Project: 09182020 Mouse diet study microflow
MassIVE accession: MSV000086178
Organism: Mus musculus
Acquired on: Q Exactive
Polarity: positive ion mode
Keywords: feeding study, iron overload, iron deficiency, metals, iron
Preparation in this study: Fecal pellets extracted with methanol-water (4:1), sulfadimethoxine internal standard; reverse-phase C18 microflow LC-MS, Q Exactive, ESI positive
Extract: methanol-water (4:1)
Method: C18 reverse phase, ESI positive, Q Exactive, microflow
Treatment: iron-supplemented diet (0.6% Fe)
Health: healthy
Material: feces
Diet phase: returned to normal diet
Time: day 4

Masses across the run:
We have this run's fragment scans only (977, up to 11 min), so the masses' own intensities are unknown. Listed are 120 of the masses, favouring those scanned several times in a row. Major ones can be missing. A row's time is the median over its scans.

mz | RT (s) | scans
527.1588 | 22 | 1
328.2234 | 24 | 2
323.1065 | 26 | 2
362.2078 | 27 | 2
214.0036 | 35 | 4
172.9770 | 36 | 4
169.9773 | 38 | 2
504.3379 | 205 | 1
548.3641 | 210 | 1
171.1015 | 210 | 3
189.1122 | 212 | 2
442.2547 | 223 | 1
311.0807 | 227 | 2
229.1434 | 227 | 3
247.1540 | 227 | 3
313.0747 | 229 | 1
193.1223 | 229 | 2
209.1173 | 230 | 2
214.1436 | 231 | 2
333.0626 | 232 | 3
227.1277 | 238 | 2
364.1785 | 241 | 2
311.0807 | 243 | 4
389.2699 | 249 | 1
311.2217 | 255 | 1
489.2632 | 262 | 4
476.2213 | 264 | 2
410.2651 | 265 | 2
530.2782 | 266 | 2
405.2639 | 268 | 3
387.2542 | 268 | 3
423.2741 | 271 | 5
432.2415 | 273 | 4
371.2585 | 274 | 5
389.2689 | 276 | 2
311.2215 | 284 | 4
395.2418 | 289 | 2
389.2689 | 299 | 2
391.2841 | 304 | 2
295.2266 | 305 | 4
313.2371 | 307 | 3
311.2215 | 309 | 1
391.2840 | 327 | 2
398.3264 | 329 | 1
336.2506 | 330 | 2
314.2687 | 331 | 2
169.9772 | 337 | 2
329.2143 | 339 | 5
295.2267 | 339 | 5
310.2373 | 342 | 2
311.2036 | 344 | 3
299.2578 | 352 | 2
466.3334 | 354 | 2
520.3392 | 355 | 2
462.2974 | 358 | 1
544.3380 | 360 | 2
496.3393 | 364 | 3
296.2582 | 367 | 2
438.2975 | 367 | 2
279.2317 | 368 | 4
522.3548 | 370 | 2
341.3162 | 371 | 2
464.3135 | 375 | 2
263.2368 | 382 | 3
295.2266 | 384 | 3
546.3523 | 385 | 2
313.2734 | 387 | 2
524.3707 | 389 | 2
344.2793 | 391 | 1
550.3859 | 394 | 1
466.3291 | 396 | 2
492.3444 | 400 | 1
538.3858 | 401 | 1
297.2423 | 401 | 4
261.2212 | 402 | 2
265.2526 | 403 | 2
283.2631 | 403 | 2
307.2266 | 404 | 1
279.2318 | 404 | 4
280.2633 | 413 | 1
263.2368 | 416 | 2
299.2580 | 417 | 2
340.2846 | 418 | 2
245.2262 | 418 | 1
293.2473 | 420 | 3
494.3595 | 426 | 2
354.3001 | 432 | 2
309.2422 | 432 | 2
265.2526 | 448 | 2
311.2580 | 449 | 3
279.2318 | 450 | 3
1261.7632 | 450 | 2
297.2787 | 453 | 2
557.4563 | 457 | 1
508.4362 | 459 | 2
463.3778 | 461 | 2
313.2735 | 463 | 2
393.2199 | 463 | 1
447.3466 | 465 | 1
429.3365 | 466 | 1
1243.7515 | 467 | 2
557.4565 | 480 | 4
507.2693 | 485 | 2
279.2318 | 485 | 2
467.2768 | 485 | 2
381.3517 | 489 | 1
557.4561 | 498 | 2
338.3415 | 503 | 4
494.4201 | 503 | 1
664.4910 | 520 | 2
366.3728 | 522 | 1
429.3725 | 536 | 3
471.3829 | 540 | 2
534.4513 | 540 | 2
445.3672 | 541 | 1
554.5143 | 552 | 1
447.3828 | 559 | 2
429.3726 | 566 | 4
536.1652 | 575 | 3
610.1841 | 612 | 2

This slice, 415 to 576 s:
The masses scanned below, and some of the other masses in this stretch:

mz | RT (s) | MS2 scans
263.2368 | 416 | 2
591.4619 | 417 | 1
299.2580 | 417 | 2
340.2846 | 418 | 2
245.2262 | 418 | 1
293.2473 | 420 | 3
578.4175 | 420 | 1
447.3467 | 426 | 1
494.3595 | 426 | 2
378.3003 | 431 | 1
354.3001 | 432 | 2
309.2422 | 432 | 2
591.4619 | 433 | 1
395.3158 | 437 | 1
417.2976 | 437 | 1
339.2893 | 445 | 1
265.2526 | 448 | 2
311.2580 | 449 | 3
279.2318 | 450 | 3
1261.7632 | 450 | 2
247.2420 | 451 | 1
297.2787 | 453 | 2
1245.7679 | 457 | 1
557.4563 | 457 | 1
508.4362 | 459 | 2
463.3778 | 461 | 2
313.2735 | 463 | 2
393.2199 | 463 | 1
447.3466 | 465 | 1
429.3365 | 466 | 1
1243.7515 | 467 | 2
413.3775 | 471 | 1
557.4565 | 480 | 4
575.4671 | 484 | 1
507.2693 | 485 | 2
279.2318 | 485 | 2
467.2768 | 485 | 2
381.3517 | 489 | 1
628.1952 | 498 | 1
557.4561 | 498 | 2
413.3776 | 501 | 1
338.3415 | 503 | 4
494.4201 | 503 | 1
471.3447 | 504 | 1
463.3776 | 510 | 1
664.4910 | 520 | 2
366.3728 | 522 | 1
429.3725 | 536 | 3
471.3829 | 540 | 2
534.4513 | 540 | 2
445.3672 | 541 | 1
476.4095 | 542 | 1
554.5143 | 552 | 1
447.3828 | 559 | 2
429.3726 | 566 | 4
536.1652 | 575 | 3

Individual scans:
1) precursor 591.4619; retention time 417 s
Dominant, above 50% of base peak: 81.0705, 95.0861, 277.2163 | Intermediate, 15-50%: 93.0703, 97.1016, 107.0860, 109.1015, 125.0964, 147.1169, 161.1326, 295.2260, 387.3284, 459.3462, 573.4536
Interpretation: Ion formula C36H63O6+; adduct and structure open. (p = 0.99).
Peak assignments:
  81.0705 = C6H9+
  93.0703 = C7H9+
  95.0861 = C7H11+
  97.1016 = C7H13+
  107.0860 = C8H11+
  109.1015 = C8H13+
  125.0964 = C8H13O+
  147.1169 = C11H15+
  161.1326 = C12H17+
  277.2163 = C18H29O2+
  573.4536 = C36H61O5+ loss of H2O

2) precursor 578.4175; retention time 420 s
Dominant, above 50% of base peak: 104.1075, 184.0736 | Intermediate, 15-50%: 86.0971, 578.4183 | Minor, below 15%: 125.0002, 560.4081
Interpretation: Fragments are those of a lysophosphatidylcholine. Mass fits LPC 22:1, C30H60NO7P, as [M+H]+.
Peak assignments:
  86.0971 = C5H12N+
  104.1075 = C5H14NO+
  125.0002 = C2H6O4P+
  184.0736 = C5H15NO4P+
  560.4081 = C30H59NO6P+ loss of H2O
  578.4183 = C30H61NO7P+ (precursor)

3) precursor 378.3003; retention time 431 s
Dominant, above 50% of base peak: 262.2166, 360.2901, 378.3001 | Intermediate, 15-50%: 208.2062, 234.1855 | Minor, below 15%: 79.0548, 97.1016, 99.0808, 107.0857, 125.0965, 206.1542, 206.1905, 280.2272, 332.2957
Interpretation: Ion formula C23H40NO3+; adduct and structure open. (p = 0.99).
Peak assignments:
  79.0548 = C6H7+
  97.1016 = C7H13+
  99.0808 = C6H11O+
  107.0857 = C8H11+
  125.0965 = C8H13O+
  206.1542 = C13H20NO+ loss of C10H20O2
  206.1905 = C14H24N+ loss of C9H16O3
  208.2062 = C14H26N+ loss of C9H14O3
  234.1855 = C15H24NO+ loss of C8H16O2
  262.2166 = C17H28NO+ loss of C6H12O2
  280.2272 = C17H30NO2+ loss of C6H10O
  332.2957 = C22H38NO+ loss of CH2O2
  360.2901 = C23H38NO2+ loss of H2O
  378.3001 = C23H40NO3+ (precursor)

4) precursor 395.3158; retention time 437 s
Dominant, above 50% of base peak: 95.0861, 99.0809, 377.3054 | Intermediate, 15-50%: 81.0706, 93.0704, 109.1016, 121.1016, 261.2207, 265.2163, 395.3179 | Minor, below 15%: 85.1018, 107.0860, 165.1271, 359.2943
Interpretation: Ion formula C24H43O4+; adduct and structure open. (p = 0.94).
Peak assignments:
  81.0706 = C6H9+
  85.1018 = C6H13+
  93.0704 = C7H9+
  95.0861 = C7H11+
  99.0809 = C6H11O+
  107.0860 = C8H11+
  109.1016 = C8H13+
  165.1271 = C11H17O+
  265.2163 = C17H29O2+ loss of C7H14O2
  377.3054 = C24H41O3+ loss of H2O
  395.3179 = C24H43O4+ (precursor)

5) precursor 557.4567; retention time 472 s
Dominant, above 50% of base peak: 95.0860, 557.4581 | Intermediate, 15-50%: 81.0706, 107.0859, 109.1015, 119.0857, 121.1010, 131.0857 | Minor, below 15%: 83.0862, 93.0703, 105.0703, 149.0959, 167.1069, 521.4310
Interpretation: Ion formula C36H61O4+; adduct and structure open. (p = 0.99).
Peak assignments:
  81.0706 = C6H9+
  83.0862 = C6H11+
  93.0703 = C7H9+
  95.0860 = C7H11+
  105.0703 = C8H9+
  107.0859 = C8H11+
  109.1015 = C8H13+
  119.0857 = C9H11+
  131.0857 = C10H11+
  149.0959 = C10H13O+
  167.1069 = C10H15O2+
  557.4581 = C36H61O4+ (precursor)

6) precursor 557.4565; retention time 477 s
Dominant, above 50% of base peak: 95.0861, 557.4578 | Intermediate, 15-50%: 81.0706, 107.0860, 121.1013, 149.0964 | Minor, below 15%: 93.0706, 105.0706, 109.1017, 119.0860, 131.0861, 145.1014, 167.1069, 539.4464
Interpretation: Ion formula C36H61O4+; adduct and structure open. (p = 0.99).
Peak assignments:
  81.0706 = C6H9+
  93.0706 = C7H9+
  95.0861 = C7H11+
  105.0706 = C8H9+
  107.0860 = C8H11+
  109.1017 = C8H13+
  119.0860 = C9H11+
  131.0861 = C10H11+
  145.1014 = C11H13+
  149.0964 = C10H13O+
  167.1069 = C10H15O2+
  539.4464 = C36H59O3+ loss of H2O
  557.4578 = C36H61O4+ (precursor)

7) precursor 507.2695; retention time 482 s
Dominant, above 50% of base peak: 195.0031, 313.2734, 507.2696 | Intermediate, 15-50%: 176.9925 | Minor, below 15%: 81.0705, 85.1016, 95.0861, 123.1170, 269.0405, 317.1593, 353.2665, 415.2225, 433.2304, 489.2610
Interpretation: Lipid LPG 16:0 (C22H45O9P, [M+Na]+); chains and positions are not fixed. (p = 0.93).
Peak assignments:
  81.0705 = C6H9+
  85.1016 = C6H13+
  95.0861 = C7H11+
  176.9925 = C3H7NaO5P+
  195.0031 = C3H9NaO6P+
  269.0405 = C6H15NaO8P+
  353.2665 = C19H38NaO4+ loss of C3H7O5P
  415.2225 = C19H37NaO6P+ loss of C3H8O3
  489.2610 = C22H43NaO8P+ loss of H2O
  507.2696 = C22H45NaO9P+ (precursor)

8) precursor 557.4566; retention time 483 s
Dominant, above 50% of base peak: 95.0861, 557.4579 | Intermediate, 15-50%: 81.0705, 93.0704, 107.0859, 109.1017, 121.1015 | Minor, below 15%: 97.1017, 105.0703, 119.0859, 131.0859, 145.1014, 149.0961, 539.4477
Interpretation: Ion formula C36H61O4+; adduct and structure open. (p = 1.00). Likely class: Fatty Acyls.
Peak assignments:
  81.0705 = C6H9+
  93.0704 = C7H9+
  95.0861 = C7H11+
  97.1017 = C7H13+
  105.0703 = C8H9+
  107.0859 = C8H11+
  109.1017 = C8H13+
  119.0859 = C9H11+
  131.0859 = C10H11+
  145.1014 = C11H13+
  149.0961 = C10H13O+
  539.4477 = C36H59O3+ loss of H2O
  557.4579 = C36H61O4+ (precursor)

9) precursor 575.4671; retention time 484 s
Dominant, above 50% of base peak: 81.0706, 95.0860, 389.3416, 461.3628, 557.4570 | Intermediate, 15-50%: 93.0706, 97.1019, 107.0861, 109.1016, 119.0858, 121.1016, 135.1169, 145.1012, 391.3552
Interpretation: Tentative composition C36H63O5+. This ion alone may not settle the call. (p = 0.81).
Peak assignments:
  81.0706 = C6H9+
  93.0706 = C7H9+
  95.0860 = C7H11+
  97.1019 = C7H13+
  107.0861 = C8H11+
  109.1016 = C8H13+
  119.0858 = C9H11+
  135.1169 = C10H15+
  145.1012 = C11H13+
  389.3416 = C26H45O2+ loss of C10H18O3
  461.3628 = C29H49O4+ loss of C7H14O
  557.4570 = C36H61O4+ loss of H2O

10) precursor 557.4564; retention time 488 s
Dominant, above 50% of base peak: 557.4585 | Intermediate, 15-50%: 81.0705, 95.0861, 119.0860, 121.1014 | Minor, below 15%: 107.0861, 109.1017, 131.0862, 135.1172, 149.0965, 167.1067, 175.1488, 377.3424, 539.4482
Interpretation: Ion formula C36H61O4+; adduct and structure open. (p = 0.99).
Peak assignments:
  81.0705 = C6H9+
  95.0861 = C7H11+
  107.0861 = C8H11+
  109.1017 = C8H13+
  119.0860 = C9H11+
  131.0862 = C10H11+
  135.1172 = C10H15+
  149.0965 = C10H13O+
  167.1067 = C10H15O2+
  175.1488 = C13H19+
  377.3424 = C25H45O2+ loss of C11H16O2
  539.4482 = C36H59O3+ loss of H2O
  557.4585 = C36H61O4+ (precursor)

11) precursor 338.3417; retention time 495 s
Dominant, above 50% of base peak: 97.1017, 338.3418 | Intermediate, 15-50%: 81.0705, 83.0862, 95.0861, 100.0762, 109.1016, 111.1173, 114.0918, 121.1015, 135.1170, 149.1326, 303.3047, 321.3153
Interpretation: Ion formula C22H44NO+; adduct and structure open. (p = 1.00). Likely class: Fatty Acyls. Possibly formed in the source.
Peak assignments:
  81.0705 = C6H9+
  83.0862 = C6H11+
  95.0861 = C7H11+
  97.1017 = C7H13+
  100.0762 = C5H10NO+
  109.1016 = C8H13+
  111.1173 = C8H15+
  114.0918 = C6H12NO+
  135.1170 = C10H15+
  149.1326 = C11H17+
  303.3047 = C22H39+ loss of H2O + NH3
  321.3153 = C22H41O+ loss of NH3
  338.3418 = C22H44NO+ (precursor)

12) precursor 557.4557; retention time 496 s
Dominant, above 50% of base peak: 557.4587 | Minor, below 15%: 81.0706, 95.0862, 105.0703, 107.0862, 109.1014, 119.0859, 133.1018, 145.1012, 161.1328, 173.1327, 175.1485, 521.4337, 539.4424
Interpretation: Tentative composition C36H61O4+. (p = 0.70).
Peak assignments:
  81.0706 = C6H9+
  95.0862 = C7H11+
  105.0703 = C8H9+
  107.0862 = C8H11+
  109.1014 = C8H13+
  119.0859 = C9H11+
  133.1018 = C10H13+
  145.1012 = C11H13+
  161.1328 = C12H17+
  173.1327 = C13H17+
  175.1485 = C13H19+
  557.4587 = C36H61O4+ (precursor)

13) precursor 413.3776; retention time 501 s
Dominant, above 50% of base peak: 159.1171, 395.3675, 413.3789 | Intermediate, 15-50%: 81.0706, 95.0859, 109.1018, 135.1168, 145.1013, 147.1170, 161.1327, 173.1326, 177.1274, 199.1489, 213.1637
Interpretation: Ion formula C29H49O+; adduct and structure open. (p = 1.00). Likely class: Steroids and steroid derivatives.
Peak assignments:
  81.0706 = C6H9+
  95.0859 = C7H11+
  109.1018 = C8H13+
  135.1168 = C10H15+
  145.1013 = C11H13+
  147.1170 = C11H15+
  159.1171 = C12H15+
  161.1327 = C12H17+
  173.1326 = C13H17+
  177.1274 = C12H17O+
  199.1489 = C15H19+
  213.1637 = C16H21+
  395.3675 = C29H47+ loss of H2O
  413.3789 = C29H49O+ (precursor)

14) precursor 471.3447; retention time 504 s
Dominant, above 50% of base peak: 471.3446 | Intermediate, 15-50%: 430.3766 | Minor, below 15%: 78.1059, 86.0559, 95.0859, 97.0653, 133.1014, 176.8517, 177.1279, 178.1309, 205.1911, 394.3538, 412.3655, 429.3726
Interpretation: Ion formula C28H48NaO4+; adduct and structure open. This ion alone may not settle the call.

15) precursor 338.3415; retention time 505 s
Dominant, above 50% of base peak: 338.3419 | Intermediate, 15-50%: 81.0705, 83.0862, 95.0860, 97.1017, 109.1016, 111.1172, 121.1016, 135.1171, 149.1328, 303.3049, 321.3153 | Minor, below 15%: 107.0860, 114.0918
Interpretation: Ion C22H44NO+, likely [M+H]+ of C22H43NO; structure open. (p = 0.97). Likely class: Fatty Acyls.
Peak assignments:
  81.0705 = C6H9+
  83.0862 = C6H11+
  95.0860 = C7H11+
  97.1017 = C7H13+
  107.0860 = C8H11+
  109.1016 = C8H13+
  111.1172 = C8H15+
  114.0918 = C6H12NO+
  135.1171 = C10H15+
  149.1328 = C11H17+
  303.3049 = C22H39+ loss of H2O + NH3
  321.3153 = C22H41O+ loss of NH3
  338.3419 = C22H44NO+ (precursor)

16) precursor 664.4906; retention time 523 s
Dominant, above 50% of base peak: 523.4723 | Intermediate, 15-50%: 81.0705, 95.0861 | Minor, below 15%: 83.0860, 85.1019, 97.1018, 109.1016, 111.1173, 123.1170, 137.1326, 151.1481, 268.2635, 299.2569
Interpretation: phosphatidylethanolamine; PE 30:0; C35H70NO8P; [M+H]+.
Peak assignments:
  81.0705 = C6H9+
  83.0860 = C6H11+
  85.1019 = C6H13+
  95.0861 = C7H11+
  97.1018 = C7H13+
  109.1016 = C8H13+
  111.1173 = C8H15+
  123.1170 = C9H15+
  523.4723 = C33H63O4+ loss of C2H8NO4P

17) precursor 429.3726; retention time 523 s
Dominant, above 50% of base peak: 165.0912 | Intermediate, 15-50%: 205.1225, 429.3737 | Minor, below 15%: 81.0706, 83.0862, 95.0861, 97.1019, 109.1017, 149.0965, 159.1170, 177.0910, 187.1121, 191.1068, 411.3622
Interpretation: Ion formula C29H49O2+; adduct and structure open. (p = 0.99). Likely class: Prenol lipids.
Peak assignments:
  83.0862 = C6H11+
  165.0912 = C10H13O2+
  205.1225 = C13H17O2+
  429.3737 = C29H49O2+ (precursor)

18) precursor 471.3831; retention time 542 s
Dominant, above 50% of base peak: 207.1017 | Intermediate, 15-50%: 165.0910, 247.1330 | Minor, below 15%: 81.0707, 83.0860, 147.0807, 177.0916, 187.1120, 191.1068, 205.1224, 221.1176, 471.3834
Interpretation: Ion formula C31H51O3+; adduct and structure open. (p = 1.00). Likely class: Prenol lipids.
Peak assignments:
  147.0807 = C10H11O+
  165.0910 = C10H13O2+
  205.1224 = C13H17O2+
  207.1017 = C12H15O3+
  247.1330 = C15H19O3+
  471.3834 = C31H51O3+ (precursor)

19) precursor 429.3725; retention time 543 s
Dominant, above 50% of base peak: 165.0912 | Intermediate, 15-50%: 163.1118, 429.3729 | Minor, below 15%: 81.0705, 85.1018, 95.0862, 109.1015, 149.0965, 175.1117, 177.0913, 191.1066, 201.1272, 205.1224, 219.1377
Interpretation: Ion formula C29H49O2+; adduct and structure open. (p = 0.99). Likely class: Prenol lipids.
Peak assignments:
  149.0965 = C10H13O+
  163.1118 = C11H15O+
  165.0912 = C10H13O2+
  175.1117 = C12H15O+
  177.0913 = C11H13O2+
  191.1066 = C12H15O2+
  205.1224 = C13H17O2+
  219.1377 = C14H19O2+
  429.3729 = C29H49O2+ (precursor)

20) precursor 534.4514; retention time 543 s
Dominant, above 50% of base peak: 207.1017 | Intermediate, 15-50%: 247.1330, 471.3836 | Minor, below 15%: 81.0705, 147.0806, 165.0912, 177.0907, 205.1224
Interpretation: Ion formula C33H60NO4+; adduct and structure open. (p = 0.99). Likely class: Prenol lipids.
Peak assignments:
  147.0806 = C10H11O+
  165.0912 = C10H13O2+
  205.1224 = C13H17O2+
  207.1017 = C12H15O3+
  247.1330 = C15H19O3+
  471.3836 = C31H51O3+

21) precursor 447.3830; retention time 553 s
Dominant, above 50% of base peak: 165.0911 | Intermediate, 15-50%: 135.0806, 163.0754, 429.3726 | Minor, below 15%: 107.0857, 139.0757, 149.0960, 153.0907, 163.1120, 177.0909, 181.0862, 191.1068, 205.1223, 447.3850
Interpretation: Ion formula C29H51O3+; adduct and structure open. (p = 1.00). Likely class: Prenol lipids.
Peak assignments:
  107.0857 = C8H11+
  135.0806 = C9H11O+
  163.0754 = C10H11O2+
  165.0911 = C10H13O2+
  181.0862 = C10H13O3+
  447.3850 = C29H51O3+ (precursor)

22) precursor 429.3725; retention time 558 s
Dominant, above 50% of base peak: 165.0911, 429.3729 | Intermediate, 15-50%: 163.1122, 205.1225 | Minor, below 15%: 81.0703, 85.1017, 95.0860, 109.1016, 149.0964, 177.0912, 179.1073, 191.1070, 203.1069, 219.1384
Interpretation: Ion formula C29H49O2+; adduct and structure open. (p = 0.98). Likely class: Prenol lipids.
Peak assignments:
  81.0703 = C6H9+
  85.1017 = C6H13+
  95.0860 = C7H11+
  109.1016 = C8H13+
  149.0964 = C10H13O+
  163.1122 = C11H15O+
  165.0911 = C10H13O2+
  177.0912 = C11H13O2+
  179.1073 = C11H15O2+
  191.1070 = C12H15O2+
  203.1069 = C13H15O2+
  205.1225 = C13H17O2+
  219.1384 = C14H19O2+
  429.3729 = C29H49O2+ (precursor)

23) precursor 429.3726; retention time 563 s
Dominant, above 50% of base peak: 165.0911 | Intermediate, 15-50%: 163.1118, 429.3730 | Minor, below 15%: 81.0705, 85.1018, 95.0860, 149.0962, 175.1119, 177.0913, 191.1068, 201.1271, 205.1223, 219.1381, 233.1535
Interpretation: Ion formula C29H49O2+; adduct and structure open. (p = 0.99). Likely class: Prenol lipids.
Peak assignments:
  85.1018 = C6H13+
  95.0860 = C7H11+
  149.0962 = C10H13O+
  163.1118 = C11H15O+
  165.0911 = C10H13O2+
  175.1119 = C12H15O+
  177.0913 = C11H13O2+
  191.1068 = C12H15O2+
  205.1223 = C13H17O2+
  219.1381 = C14H19O2+
  233.1535 = C15H21O2+ loss of C14H28
  429.3730 = C29H49O2+ (precursor)

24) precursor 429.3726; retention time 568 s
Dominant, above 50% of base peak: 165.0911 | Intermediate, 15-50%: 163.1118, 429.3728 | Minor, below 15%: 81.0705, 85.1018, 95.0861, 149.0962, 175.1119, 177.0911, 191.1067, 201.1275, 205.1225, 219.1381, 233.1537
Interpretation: Ion formula C29H49O2+; adduct and structure open. (p = 0.99). Likely class: Prenol lipids.
Peak assignments:
  95.0861 = C7H11+
  149.0962 = C10H13O+
  163.1118 = C11H15O+
  165.0911 = C10H13O2+
  175.1119 = C12H15O+
  177.0911 = C11H13O2+
  191.1067 = C12H15O2+
  205.1225 = C13H17O2+
  219.1381 = C14H19O2+
  429.3728 = C29H49O2+ (precursor)

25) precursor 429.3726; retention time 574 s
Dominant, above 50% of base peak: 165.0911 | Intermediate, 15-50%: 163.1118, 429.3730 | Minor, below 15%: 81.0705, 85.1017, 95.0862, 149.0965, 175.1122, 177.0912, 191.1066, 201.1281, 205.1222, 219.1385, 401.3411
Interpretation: Ion formula C29H49O2+; adduct and structure open. (p = 0.96). Likely class: Prenol lipids.
Peak assignments:
  85.1017 = C6H13+
  149.0965 = C10H13O+
  163.1118 = C11H15O+
  165.0911 = C10H13O2+
  175.1122 = C12H15O+
  177.0912 = C11H13O2+
  191.1066 = C12H15O2+
  205.1222 = C13H17O2+
  219.1385 = C14H19O2+
  429.3730 = C29H49O2+ (precursor)

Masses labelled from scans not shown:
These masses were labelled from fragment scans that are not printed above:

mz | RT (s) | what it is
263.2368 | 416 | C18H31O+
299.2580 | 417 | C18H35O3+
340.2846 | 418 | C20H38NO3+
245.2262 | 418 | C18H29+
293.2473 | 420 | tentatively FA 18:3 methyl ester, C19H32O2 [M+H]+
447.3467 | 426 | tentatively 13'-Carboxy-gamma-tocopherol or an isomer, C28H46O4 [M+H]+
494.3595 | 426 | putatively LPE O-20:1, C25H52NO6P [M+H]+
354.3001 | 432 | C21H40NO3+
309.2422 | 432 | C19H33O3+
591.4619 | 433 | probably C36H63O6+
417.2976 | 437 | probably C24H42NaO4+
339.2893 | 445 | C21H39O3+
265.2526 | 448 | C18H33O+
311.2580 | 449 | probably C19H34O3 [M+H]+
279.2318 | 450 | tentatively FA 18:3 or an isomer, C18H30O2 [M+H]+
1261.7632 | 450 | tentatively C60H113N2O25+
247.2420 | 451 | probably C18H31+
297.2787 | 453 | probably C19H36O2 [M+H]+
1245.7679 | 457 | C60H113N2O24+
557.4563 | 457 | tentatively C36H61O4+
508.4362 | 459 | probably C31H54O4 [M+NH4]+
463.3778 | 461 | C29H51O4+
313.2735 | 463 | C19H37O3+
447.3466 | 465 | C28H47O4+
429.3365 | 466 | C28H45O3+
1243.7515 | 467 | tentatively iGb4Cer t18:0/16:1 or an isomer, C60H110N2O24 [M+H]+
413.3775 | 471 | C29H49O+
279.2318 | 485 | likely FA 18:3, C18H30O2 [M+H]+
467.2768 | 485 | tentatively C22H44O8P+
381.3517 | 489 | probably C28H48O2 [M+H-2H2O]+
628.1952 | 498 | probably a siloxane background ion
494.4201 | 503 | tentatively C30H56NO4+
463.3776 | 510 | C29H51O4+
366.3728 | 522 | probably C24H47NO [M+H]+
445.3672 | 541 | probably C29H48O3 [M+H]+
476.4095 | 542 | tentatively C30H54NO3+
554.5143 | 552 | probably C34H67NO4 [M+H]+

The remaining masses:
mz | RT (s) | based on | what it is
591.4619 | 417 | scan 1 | C36H63O6+
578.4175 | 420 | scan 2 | LPC 22:1, C30H60NO7P [M+H]+
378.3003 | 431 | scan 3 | C23H40NO3+
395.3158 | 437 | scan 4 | C24H43O4+
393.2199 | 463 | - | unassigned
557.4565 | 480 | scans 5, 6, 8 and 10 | C36H61O4+
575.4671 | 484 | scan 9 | tentatively C36H63O5+
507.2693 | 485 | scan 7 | LPG 16:0, C22H45O9P [M+Na]+
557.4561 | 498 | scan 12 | tentatively C36H61O4+
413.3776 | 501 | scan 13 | C29H49O+
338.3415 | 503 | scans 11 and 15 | probably C22H43NO [M+H]+
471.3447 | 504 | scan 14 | probably C28H48NaO4+
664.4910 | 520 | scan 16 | PE 30:0, C35H70NO8P [M+H]+
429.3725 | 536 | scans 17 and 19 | C29H49O2+
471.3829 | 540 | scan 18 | C31H51O3+
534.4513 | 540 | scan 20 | C33H60NO4+
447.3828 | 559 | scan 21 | C29H51O3+
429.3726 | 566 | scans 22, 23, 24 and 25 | C29H49O2+
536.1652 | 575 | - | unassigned